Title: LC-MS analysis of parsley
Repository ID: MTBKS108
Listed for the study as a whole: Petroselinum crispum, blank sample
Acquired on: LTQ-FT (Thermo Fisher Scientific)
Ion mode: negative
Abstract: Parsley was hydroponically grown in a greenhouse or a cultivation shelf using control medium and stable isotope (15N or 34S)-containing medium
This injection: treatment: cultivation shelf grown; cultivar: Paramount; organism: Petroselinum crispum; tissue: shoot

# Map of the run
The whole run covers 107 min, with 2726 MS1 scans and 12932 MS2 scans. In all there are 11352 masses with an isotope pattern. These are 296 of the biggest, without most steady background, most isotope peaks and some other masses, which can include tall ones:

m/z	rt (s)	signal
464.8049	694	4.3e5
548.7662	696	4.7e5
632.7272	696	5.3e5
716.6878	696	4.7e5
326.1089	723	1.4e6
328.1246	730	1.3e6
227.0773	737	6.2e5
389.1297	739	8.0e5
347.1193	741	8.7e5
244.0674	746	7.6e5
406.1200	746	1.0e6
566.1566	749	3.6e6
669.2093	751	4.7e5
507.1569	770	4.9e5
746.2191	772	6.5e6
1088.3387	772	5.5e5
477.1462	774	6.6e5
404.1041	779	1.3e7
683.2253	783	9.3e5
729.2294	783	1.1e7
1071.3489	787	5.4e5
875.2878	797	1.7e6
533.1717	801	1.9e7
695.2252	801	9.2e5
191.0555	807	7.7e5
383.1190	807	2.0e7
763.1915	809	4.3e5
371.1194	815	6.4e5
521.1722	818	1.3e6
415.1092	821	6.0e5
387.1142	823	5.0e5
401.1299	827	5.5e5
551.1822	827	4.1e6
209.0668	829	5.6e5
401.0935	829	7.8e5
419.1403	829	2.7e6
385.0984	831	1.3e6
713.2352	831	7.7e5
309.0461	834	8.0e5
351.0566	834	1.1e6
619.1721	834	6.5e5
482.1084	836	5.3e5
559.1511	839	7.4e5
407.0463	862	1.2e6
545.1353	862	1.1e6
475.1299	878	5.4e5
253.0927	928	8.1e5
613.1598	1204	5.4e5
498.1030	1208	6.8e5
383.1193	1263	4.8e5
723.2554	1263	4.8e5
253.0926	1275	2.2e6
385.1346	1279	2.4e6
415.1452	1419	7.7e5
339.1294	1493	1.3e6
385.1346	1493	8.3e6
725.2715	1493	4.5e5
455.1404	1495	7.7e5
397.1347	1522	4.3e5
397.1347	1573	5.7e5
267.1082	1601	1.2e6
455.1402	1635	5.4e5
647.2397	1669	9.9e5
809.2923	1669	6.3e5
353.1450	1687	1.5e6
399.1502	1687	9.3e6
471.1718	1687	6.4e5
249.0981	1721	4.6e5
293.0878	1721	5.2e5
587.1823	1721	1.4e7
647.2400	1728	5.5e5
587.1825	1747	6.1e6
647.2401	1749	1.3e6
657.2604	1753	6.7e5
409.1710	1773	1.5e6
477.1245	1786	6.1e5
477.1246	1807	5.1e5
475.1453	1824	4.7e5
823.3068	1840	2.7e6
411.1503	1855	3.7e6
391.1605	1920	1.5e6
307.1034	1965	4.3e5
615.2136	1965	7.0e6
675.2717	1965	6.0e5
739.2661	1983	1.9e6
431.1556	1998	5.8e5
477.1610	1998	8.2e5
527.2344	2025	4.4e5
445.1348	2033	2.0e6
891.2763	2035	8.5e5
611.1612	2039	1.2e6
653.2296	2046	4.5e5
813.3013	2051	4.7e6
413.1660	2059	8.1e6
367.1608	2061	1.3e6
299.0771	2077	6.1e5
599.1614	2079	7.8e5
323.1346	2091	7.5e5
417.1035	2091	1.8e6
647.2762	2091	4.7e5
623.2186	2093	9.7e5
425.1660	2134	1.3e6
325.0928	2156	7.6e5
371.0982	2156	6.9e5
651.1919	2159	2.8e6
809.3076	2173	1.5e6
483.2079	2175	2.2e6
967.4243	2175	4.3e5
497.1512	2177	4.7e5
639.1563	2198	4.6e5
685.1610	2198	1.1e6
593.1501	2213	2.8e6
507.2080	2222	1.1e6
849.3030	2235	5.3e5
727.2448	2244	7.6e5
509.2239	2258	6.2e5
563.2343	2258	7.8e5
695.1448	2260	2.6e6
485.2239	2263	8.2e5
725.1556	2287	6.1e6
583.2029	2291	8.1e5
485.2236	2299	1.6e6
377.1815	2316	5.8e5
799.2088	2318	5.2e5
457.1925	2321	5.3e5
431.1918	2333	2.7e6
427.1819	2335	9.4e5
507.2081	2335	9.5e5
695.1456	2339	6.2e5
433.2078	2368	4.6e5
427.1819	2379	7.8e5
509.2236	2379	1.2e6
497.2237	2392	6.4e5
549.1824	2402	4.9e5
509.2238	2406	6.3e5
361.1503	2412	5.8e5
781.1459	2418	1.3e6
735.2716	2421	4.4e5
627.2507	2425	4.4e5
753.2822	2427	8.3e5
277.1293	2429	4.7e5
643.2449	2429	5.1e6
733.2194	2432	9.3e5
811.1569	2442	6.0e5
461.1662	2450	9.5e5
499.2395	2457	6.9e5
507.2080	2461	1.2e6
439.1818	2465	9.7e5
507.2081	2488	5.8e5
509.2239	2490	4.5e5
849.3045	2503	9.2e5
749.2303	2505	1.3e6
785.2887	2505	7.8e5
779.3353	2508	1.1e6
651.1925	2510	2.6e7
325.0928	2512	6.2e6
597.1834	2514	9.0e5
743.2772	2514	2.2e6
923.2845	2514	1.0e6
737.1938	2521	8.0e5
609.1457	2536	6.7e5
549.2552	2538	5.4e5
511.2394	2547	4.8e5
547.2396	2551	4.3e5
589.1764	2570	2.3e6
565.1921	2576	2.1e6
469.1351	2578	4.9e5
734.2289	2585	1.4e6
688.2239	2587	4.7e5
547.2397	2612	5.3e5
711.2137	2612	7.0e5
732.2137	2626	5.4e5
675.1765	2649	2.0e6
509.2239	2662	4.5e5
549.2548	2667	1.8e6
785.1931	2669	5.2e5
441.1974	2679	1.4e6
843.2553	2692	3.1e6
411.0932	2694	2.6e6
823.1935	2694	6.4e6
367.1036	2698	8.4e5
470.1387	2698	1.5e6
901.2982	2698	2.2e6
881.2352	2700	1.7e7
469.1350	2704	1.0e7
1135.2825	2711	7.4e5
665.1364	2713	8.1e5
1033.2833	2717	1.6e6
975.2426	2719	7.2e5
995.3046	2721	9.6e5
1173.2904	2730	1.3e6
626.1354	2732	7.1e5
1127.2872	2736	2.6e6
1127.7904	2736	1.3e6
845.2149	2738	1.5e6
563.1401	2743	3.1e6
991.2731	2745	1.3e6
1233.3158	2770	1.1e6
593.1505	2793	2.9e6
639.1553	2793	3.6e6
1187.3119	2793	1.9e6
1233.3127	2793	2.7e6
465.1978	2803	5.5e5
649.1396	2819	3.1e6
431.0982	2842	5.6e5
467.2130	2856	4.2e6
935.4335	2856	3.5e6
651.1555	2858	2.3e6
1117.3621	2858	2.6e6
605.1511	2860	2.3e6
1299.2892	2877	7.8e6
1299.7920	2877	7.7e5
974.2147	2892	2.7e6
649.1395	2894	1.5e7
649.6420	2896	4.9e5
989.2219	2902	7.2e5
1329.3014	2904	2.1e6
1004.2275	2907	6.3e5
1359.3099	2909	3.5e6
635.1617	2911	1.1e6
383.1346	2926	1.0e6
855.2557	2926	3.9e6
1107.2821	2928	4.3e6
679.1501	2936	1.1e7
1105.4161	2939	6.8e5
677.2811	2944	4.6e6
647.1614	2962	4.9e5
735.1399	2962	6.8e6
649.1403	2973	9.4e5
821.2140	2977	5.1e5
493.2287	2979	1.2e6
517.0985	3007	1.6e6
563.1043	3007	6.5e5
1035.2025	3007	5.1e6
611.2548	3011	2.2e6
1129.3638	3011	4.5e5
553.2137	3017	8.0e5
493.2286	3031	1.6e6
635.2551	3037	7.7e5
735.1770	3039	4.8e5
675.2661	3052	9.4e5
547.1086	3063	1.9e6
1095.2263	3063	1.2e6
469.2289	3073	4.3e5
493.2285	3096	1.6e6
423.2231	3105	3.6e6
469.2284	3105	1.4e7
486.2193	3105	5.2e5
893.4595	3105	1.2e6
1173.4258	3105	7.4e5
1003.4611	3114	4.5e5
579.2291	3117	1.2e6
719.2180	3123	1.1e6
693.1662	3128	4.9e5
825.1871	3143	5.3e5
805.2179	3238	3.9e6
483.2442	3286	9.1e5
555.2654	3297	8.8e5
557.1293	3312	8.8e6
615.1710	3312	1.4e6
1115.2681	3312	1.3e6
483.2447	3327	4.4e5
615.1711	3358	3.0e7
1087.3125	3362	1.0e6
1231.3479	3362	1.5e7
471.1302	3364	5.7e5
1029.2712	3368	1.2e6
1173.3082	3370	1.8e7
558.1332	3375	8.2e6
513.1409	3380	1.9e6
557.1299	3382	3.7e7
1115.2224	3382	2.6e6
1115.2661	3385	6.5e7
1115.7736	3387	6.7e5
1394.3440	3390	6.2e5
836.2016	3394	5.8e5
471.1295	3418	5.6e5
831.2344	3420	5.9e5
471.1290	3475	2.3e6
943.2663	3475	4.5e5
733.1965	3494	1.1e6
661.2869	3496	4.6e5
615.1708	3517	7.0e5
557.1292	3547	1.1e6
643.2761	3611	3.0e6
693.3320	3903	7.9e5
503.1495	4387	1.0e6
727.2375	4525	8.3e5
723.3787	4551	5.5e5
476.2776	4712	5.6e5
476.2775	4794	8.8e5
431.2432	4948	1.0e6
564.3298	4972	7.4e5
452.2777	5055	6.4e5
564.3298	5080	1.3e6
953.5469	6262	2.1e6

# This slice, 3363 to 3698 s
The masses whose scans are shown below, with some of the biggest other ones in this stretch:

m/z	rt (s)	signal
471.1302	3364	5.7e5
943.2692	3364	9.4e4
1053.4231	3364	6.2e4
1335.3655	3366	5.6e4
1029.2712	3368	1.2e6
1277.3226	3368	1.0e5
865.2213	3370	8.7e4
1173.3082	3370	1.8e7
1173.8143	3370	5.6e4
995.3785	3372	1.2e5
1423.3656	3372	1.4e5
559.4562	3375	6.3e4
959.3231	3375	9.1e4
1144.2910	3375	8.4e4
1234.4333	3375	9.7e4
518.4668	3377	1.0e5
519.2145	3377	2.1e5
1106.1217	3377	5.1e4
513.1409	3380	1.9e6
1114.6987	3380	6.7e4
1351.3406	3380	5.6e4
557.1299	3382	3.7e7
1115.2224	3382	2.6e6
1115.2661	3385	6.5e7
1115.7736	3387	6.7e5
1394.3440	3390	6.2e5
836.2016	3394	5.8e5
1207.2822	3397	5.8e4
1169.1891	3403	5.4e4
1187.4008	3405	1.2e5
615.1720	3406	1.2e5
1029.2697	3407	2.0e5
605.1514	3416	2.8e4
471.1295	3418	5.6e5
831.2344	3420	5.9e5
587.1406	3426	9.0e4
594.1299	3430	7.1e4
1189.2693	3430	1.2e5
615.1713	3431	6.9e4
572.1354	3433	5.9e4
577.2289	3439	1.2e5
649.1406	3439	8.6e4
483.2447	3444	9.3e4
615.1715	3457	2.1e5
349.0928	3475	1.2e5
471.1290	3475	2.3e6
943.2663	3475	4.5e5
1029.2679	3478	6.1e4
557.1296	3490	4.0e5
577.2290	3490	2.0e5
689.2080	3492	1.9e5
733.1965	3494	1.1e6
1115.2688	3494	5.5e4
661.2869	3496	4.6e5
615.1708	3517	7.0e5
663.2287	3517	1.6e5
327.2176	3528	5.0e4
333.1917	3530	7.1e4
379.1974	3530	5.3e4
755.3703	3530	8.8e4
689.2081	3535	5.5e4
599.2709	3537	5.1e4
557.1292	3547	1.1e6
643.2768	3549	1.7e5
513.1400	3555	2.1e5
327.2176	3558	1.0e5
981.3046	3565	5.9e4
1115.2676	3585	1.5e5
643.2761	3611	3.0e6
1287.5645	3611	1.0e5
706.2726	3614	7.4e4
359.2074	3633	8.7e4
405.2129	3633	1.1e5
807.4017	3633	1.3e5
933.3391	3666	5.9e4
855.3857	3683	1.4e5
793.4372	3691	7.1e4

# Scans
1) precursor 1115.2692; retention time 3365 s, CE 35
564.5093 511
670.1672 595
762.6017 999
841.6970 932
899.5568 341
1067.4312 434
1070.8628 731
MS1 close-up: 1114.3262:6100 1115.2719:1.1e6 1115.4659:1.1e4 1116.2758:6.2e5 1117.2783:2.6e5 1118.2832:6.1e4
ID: Tentative composition C54H51O26-. Another ion of the same compound would help confirm this. Some main peaks are unassigned, so the spectrum may be mixed.

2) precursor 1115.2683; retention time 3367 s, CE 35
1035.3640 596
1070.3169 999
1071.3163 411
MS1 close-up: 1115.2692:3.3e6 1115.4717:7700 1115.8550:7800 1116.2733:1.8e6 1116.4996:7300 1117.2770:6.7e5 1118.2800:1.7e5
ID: Tentative composition C54H51O26-. Another ion of the same compound would help confirm this. Some main peaks are unassigned, so the spectrum may be mixed.

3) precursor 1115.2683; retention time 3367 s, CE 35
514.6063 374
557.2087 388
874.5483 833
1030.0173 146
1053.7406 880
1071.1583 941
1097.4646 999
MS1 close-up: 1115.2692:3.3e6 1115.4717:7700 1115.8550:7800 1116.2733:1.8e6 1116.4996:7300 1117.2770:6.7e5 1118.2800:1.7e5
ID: Tentative composition C54H51O26-. Another ion of the same compound would help confirm this. Some main peaks are unassigned, so the spectrum may be mixed.

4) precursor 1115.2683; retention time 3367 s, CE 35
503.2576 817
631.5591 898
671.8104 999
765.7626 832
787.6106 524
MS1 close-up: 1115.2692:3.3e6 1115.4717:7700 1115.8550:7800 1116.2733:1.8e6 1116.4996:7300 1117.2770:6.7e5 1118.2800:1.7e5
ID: Tentative composition C54H51O26-. Another ion of the same compound would help confirm this. Some main peaks are unassigned, so the spectrum may be mixed.

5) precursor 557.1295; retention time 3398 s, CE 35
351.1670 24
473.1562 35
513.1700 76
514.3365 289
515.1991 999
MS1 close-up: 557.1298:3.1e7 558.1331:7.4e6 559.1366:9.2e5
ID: Tentative composition C27H25O13-. This scan alone may not settle the call. Some main peaks are unassigned, so the spectrum may be mixed.

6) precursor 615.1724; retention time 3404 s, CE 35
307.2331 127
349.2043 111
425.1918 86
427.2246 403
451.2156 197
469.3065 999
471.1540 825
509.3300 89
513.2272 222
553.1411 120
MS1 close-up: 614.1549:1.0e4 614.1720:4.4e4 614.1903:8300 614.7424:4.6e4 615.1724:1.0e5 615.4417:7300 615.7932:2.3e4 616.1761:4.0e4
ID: Composition C30H31O14-; not identified further. This scan alone may not settle the call.

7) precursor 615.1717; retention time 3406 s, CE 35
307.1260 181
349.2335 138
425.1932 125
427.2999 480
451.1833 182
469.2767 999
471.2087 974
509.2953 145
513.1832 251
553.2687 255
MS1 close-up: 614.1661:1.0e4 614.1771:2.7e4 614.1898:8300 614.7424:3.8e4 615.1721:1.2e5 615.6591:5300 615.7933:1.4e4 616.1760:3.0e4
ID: Composition C30H31O14-; not identified further. This scan alone may not settle the call. Some main peaks are unassigned, so the spectrum may be mixed.

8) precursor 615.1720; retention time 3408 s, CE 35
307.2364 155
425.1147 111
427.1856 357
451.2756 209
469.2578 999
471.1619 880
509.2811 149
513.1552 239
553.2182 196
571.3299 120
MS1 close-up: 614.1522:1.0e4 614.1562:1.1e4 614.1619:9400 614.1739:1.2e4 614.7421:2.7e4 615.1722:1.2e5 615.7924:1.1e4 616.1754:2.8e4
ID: Composition C30H31O14-; not identified further. This scan alone may not settle the call. Some main peaks are unassigned, so the spectrum may be mixed.

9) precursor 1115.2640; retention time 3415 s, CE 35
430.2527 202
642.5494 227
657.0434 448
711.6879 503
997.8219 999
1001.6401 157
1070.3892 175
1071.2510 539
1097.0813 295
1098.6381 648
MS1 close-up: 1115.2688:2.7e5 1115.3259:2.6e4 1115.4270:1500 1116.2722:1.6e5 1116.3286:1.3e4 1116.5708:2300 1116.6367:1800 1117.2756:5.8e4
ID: Tentative composition C54H51O26-. Another ion of the same compound would help confirm this. Some main peaks are unassigned, so the spectrum may be mixed.

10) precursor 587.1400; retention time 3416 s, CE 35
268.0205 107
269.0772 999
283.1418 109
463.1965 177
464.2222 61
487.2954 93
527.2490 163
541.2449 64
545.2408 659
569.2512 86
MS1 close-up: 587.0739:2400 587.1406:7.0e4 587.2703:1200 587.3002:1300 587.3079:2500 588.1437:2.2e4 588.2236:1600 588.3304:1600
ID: Tentative composition C28H27O14-. Some main peaks are unassigned, so the spectrum may be mixed.

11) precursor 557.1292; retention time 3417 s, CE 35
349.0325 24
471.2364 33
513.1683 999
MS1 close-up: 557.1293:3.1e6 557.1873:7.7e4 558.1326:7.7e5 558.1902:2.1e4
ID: Tentative composition C27H25O13-. This scan alone may not settle the call. Some main peaks are unassigned, so the spectrum may be mixed.

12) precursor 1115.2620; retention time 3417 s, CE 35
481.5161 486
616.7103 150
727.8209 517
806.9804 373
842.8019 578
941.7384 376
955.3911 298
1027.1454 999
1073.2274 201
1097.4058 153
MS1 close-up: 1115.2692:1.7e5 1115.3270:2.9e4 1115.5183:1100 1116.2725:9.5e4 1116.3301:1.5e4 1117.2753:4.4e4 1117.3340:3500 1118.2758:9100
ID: Tentative composition C54H51O26-. Another ion of the same compound would help confirm this. Some main peaks are unassigned, so the spectrum may be mixed.

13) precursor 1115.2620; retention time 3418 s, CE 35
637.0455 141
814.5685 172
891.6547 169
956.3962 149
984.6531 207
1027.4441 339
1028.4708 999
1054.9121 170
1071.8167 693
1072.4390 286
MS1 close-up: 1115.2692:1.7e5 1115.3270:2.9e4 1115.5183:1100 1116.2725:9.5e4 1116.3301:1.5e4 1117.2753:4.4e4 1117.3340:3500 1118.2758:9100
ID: Tentative composition C54H51O26-. Another ion of the same compound would help confirm this. Some main peaks are unassigned, so the spectrum may be mixed.

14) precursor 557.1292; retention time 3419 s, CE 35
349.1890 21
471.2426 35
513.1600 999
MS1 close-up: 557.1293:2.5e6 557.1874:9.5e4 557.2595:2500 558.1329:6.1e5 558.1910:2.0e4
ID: Tentative composition C27H25O13-. This scan alone may not settle the call. Some main peaks are unassigned, so the spectrum may be mixed.

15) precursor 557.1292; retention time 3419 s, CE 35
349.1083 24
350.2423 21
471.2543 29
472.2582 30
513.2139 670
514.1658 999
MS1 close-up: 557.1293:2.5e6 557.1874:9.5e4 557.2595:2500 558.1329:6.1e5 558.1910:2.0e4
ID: Tentative composition C27H25O13-. This scan alone may not settle the call. Some main peaks are unassigned, so the spectrum may be mixed.

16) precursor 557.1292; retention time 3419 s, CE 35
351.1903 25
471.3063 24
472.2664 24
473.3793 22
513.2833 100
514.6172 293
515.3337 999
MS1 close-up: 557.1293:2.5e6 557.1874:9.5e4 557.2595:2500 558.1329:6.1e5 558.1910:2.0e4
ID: Tentative composition C27H25O13-. This scan alone may not settle the call. Some main peaks are unassigned, so the spectrum may be mixed.

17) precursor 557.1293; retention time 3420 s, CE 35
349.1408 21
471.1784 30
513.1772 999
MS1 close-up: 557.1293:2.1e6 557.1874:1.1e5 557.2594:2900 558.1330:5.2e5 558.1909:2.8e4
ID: Tentative composition C27H25O13-. This scan alone may not settle the call. Some main peaks are unassigned, so the spectrum may be mixed.

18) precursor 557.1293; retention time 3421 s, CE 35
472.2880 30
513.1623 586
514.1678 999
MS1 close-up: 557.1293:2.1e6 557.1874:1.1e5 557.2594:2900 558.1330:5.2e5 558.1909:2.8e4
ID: Tentative composition C27H25O13-. This scan alone may not settle the call. Some main peaks are unassigned, so the spectrum may be mixed.

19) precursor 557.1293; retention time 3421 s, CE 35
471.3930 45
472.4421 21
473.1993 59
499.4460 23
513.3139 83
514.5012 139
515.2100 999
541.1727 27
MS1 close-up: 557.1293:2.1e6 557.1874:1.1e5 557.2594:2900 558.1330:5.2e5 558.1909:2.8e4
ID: Tentative composition C27H25O13-. This scan alone may not settle the call. Some main peaks are unassigned, so the spectrum may be mixed.

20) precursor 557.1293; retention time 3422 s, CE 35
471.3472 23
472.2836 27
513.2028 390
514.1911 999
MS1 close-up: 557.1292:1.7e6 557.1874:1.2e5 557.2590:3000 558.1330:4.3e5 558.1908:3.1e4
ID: Tentative composition C27H25O13-. This scan alone may not settle the call. Some main peaks are unassigned, so the spectrum may be mixed.

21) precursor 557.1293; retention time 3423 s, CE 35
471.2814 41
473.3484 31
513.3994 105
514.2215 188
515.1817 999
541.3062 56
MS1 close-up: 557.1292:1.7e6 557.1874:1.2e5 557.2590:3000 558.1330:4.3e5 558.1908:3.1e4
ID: Tentative composition C27H25O13-. This scan alone may not settle the call. Some main peaks are unassigned, so the spectrum may be mixed.

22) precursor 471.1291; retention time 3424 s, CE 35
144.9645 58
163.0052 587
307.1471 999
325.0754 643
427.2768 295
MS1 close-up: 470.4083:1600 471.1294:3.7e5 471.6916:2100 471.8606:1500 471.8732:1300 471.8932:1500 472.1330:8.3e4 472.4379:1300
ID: Formula candidates: C23H21F2N4O3S- 0.23.

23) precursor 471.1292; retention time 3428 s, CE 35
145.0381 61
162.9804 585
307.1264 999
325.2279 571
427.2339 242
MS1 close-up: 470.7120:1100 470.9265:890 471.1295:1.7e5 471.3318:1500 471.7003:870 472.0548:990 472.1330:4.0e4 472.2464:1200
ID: Composition C24H23O10-; not identified further. This scan alone may not settle the call. Some main peaks are unassigned, so the spectrum may be mixed.

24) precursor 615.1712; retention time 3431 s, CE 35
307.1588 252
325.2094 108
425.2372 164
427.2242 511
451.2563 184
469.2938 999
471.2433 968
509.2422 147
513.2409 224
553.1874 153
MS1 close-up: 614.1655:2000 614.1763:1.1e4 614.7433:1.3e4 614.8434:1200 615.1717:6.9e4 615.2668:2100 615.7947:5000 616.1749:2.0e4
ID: Composition C30H31O14-; not identified further. This scan alone may not settle the call. Some main peaks are unassigned, so the spectrum may be mixed.

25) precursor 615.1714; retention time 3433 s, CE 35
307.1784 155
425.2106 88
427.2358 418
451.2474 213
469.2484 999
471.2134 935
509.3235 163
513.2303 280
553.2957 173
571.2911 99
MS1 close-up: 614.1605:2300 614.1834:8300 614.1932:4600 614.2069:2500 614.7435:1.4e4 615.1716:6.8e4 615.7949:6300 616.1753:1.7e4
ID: Composition C30H31O14-; not identified further. This scan alone may not settle the call. Some main peaks are unassigned, so the spectrum may be mixed.

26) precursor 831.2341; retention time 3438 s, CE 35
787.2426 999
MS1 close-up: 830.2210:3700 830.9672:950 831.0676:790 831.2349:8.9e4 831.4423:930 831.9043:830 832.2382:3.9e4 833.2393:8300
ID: Tentative composition C39H43O20-.

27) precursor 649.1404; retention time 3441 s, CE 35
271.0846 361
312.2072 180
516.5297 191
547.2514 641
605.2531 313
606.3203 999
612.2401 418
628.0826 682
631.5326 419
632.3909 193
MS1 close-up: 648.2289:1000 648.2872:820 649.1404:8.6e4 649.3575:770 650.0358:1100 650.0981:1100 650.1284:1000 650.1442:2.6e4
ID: Tentative composition C29H29O17-. Some main peaks are unassigned, so the spectrum may be mixed.

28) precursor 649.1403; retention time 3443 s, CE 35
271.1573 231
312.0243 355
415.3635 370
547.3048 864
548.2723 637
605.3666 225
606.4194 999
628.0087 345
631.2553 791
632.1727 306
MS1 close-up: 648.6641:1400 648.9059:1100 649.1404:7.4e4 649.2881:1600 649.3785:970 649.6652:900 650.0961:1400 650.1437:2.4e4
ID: Tentative composition C29H29O17-. Some main peaks are unassigned, so the spectrum may be mixed.

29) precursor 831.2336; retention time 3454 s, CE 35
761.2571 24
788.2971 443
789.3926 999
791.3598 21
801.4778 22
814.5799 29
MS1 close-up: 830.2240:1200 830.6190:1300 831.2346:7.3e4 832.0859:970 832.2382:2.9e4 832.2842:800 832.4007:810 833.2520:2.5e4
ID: Tentative composition C39H43O20-. This scan alone may not settle the call. Some main peaks are unassigned, so the spectrum may be mixed.

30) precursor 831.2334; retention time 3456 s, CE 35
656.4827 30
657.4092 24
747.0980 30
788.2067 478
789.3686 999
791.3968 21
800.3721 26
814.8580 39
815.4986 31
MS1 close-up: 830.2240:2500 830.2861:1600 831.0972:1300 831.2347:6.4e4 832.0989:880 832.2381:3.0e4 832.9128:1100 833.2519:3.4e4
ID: Tentative composition C39H43O20-. This scan alone may not settle the call. Some main peaks are unassigned, so the spectrum may be mixed.

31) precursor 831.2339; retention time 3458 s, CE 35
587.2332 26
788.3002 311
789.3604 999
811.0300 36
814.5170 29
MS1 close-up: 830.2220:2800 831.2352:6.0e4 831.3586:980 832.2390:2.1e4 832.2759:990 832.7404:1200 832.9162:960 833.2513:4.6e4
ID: Tentative composition C39H43O20-. This scan alone may not settle the call. Some main peaks are unassigned, so the spectrum may be mixed.

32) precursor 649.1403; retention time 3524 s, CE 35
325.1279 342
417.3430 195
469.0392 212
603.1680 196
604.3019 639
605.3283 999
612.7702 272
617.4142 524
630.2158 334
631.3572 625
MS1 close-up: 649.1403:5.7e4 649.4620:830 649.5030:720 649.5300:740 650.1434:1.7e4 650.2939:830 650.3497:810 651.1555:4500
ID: Assigned ions: 469.0392 C22H13O12-, 325.1279 C16H21O7-. Tentative composition C29H29O17-. Some main peaks are unassigned, so the spectrum may be mixed.

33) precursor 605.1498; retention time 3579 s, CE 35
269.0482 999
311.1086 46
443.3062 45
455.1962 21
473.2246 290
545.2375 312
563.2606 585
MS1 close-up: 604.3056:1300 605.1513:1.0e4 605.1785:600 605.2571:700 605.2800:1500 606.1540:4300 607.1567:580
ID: Tentative composition C28H29O15-. This scan alone may not settle the call. Some main peaks are unassigned, so the spectrum may be mixed.

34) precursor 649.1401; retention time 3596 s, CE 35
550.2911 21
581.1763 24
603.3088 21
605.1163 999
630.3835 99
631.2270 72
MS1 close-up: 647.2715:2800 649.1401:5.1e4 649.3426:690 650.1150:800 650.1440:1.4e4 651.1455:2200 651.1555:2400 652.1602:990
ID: Formula candidates: C29H29O17- 0.46.

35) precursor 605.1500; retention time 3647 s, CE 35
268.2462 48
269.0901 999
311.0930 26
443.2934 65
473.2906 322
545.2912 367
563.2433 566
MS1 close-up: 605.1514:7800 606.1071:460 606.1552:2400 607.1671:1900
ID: Composition C28H29O15-; not identified further. This scan alone may not settle the call. Some main peaks are unassigned, so the spectrum may be mixed.

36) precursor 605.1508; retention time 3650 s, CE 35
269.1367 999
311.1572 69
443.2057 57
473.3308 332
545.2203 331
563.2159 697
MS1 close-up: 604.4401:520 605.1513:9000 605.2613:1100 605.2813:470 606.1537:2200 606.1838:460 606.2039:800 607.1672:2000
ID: Composition C28H29O15-; not identified further. This scan alone may not settle the call. Some main peaks are unassigned, so the spectrum may be mixed.

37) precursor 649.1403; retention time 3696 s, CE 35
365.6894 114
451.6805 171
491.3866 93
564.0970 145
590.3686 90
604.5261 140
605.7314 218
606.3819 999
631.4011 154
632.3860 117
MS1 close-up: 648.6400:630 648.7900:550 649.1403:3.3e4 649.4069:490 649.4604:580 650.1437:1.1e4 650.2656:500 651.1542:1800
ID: Tentative composition C29H29O17-. Some main peaks are unassigned, so the spectrum may be mixed.

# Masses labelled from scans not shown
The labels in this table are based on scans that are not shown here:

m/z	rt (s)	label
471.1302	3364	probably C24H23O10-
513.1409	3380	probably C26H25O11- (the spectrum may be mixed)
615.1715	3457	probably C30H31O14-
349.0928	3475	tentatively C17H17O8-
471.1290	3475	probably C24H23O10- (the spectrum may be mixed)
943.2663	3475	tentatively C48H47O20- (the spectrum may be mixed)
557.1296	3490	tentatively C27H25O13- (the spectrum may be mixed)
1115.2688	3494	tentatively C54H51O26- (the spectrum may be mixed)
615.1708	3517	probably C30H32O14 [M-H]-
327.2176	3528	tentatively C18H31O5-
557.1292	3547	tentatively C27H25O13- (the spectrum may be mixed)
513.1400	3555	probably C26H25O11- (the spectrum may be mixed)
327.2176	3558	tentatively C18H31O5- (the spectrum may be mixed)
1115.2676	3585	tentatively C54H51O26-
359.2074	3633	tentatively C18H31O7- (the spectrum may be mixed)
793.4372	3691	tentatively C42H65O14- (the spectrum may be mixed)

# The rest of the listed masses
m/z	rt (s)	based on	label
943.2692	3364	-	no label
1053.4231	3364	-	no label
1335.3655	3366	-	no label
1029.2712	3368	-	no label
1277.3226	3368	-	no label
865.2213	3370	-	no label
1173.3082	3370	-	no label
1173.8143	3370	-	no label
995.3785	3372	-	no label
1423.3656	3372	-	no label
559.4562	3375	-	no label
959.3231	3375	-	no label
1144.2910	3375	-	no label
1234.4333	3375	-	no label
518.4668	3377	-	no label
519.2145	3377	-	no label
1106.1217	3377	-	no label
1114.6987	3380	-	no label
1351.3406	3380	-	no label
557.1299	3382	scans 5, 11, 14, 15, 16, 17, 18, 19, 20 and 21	tentatively C27H25O13- (the spectrum may be mixed)
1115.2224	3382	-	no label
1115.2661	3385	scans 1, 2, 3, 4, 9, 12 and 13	tentatively C54H51O26- (the spectrum may be mixed)
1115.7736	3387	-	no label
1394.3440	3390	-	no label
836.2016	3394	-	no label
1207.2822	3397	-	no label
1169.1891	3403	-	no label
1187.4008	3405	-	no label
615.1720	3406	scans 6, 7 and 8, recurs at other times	probably C30H31O14- (perhaps background, or a peak's tail)
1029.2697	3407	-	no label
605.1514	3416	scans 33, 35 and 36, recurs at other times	tentatively C28H29O15- (the spectrum may be mixed) (perhaps background, or a peak's tail)
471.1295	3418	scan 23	probably C24H23O10- (the spectrum may be mixed)
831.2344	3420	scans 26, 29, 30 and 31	tentatively C39H43O20-
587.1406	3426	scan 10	tentatively C28H27O14- (the spectrum may be mixed)
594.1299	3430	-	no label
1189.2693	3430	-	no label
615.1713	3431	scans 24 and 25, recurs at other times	probably C30H31O14- (the spectrum may be mixed) (perhaps background, or a peak's tail)
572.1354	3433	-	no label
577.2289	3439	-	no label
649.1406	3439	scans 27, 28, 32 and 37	tentatively C29H29O17- (the spectrum may be mixed)
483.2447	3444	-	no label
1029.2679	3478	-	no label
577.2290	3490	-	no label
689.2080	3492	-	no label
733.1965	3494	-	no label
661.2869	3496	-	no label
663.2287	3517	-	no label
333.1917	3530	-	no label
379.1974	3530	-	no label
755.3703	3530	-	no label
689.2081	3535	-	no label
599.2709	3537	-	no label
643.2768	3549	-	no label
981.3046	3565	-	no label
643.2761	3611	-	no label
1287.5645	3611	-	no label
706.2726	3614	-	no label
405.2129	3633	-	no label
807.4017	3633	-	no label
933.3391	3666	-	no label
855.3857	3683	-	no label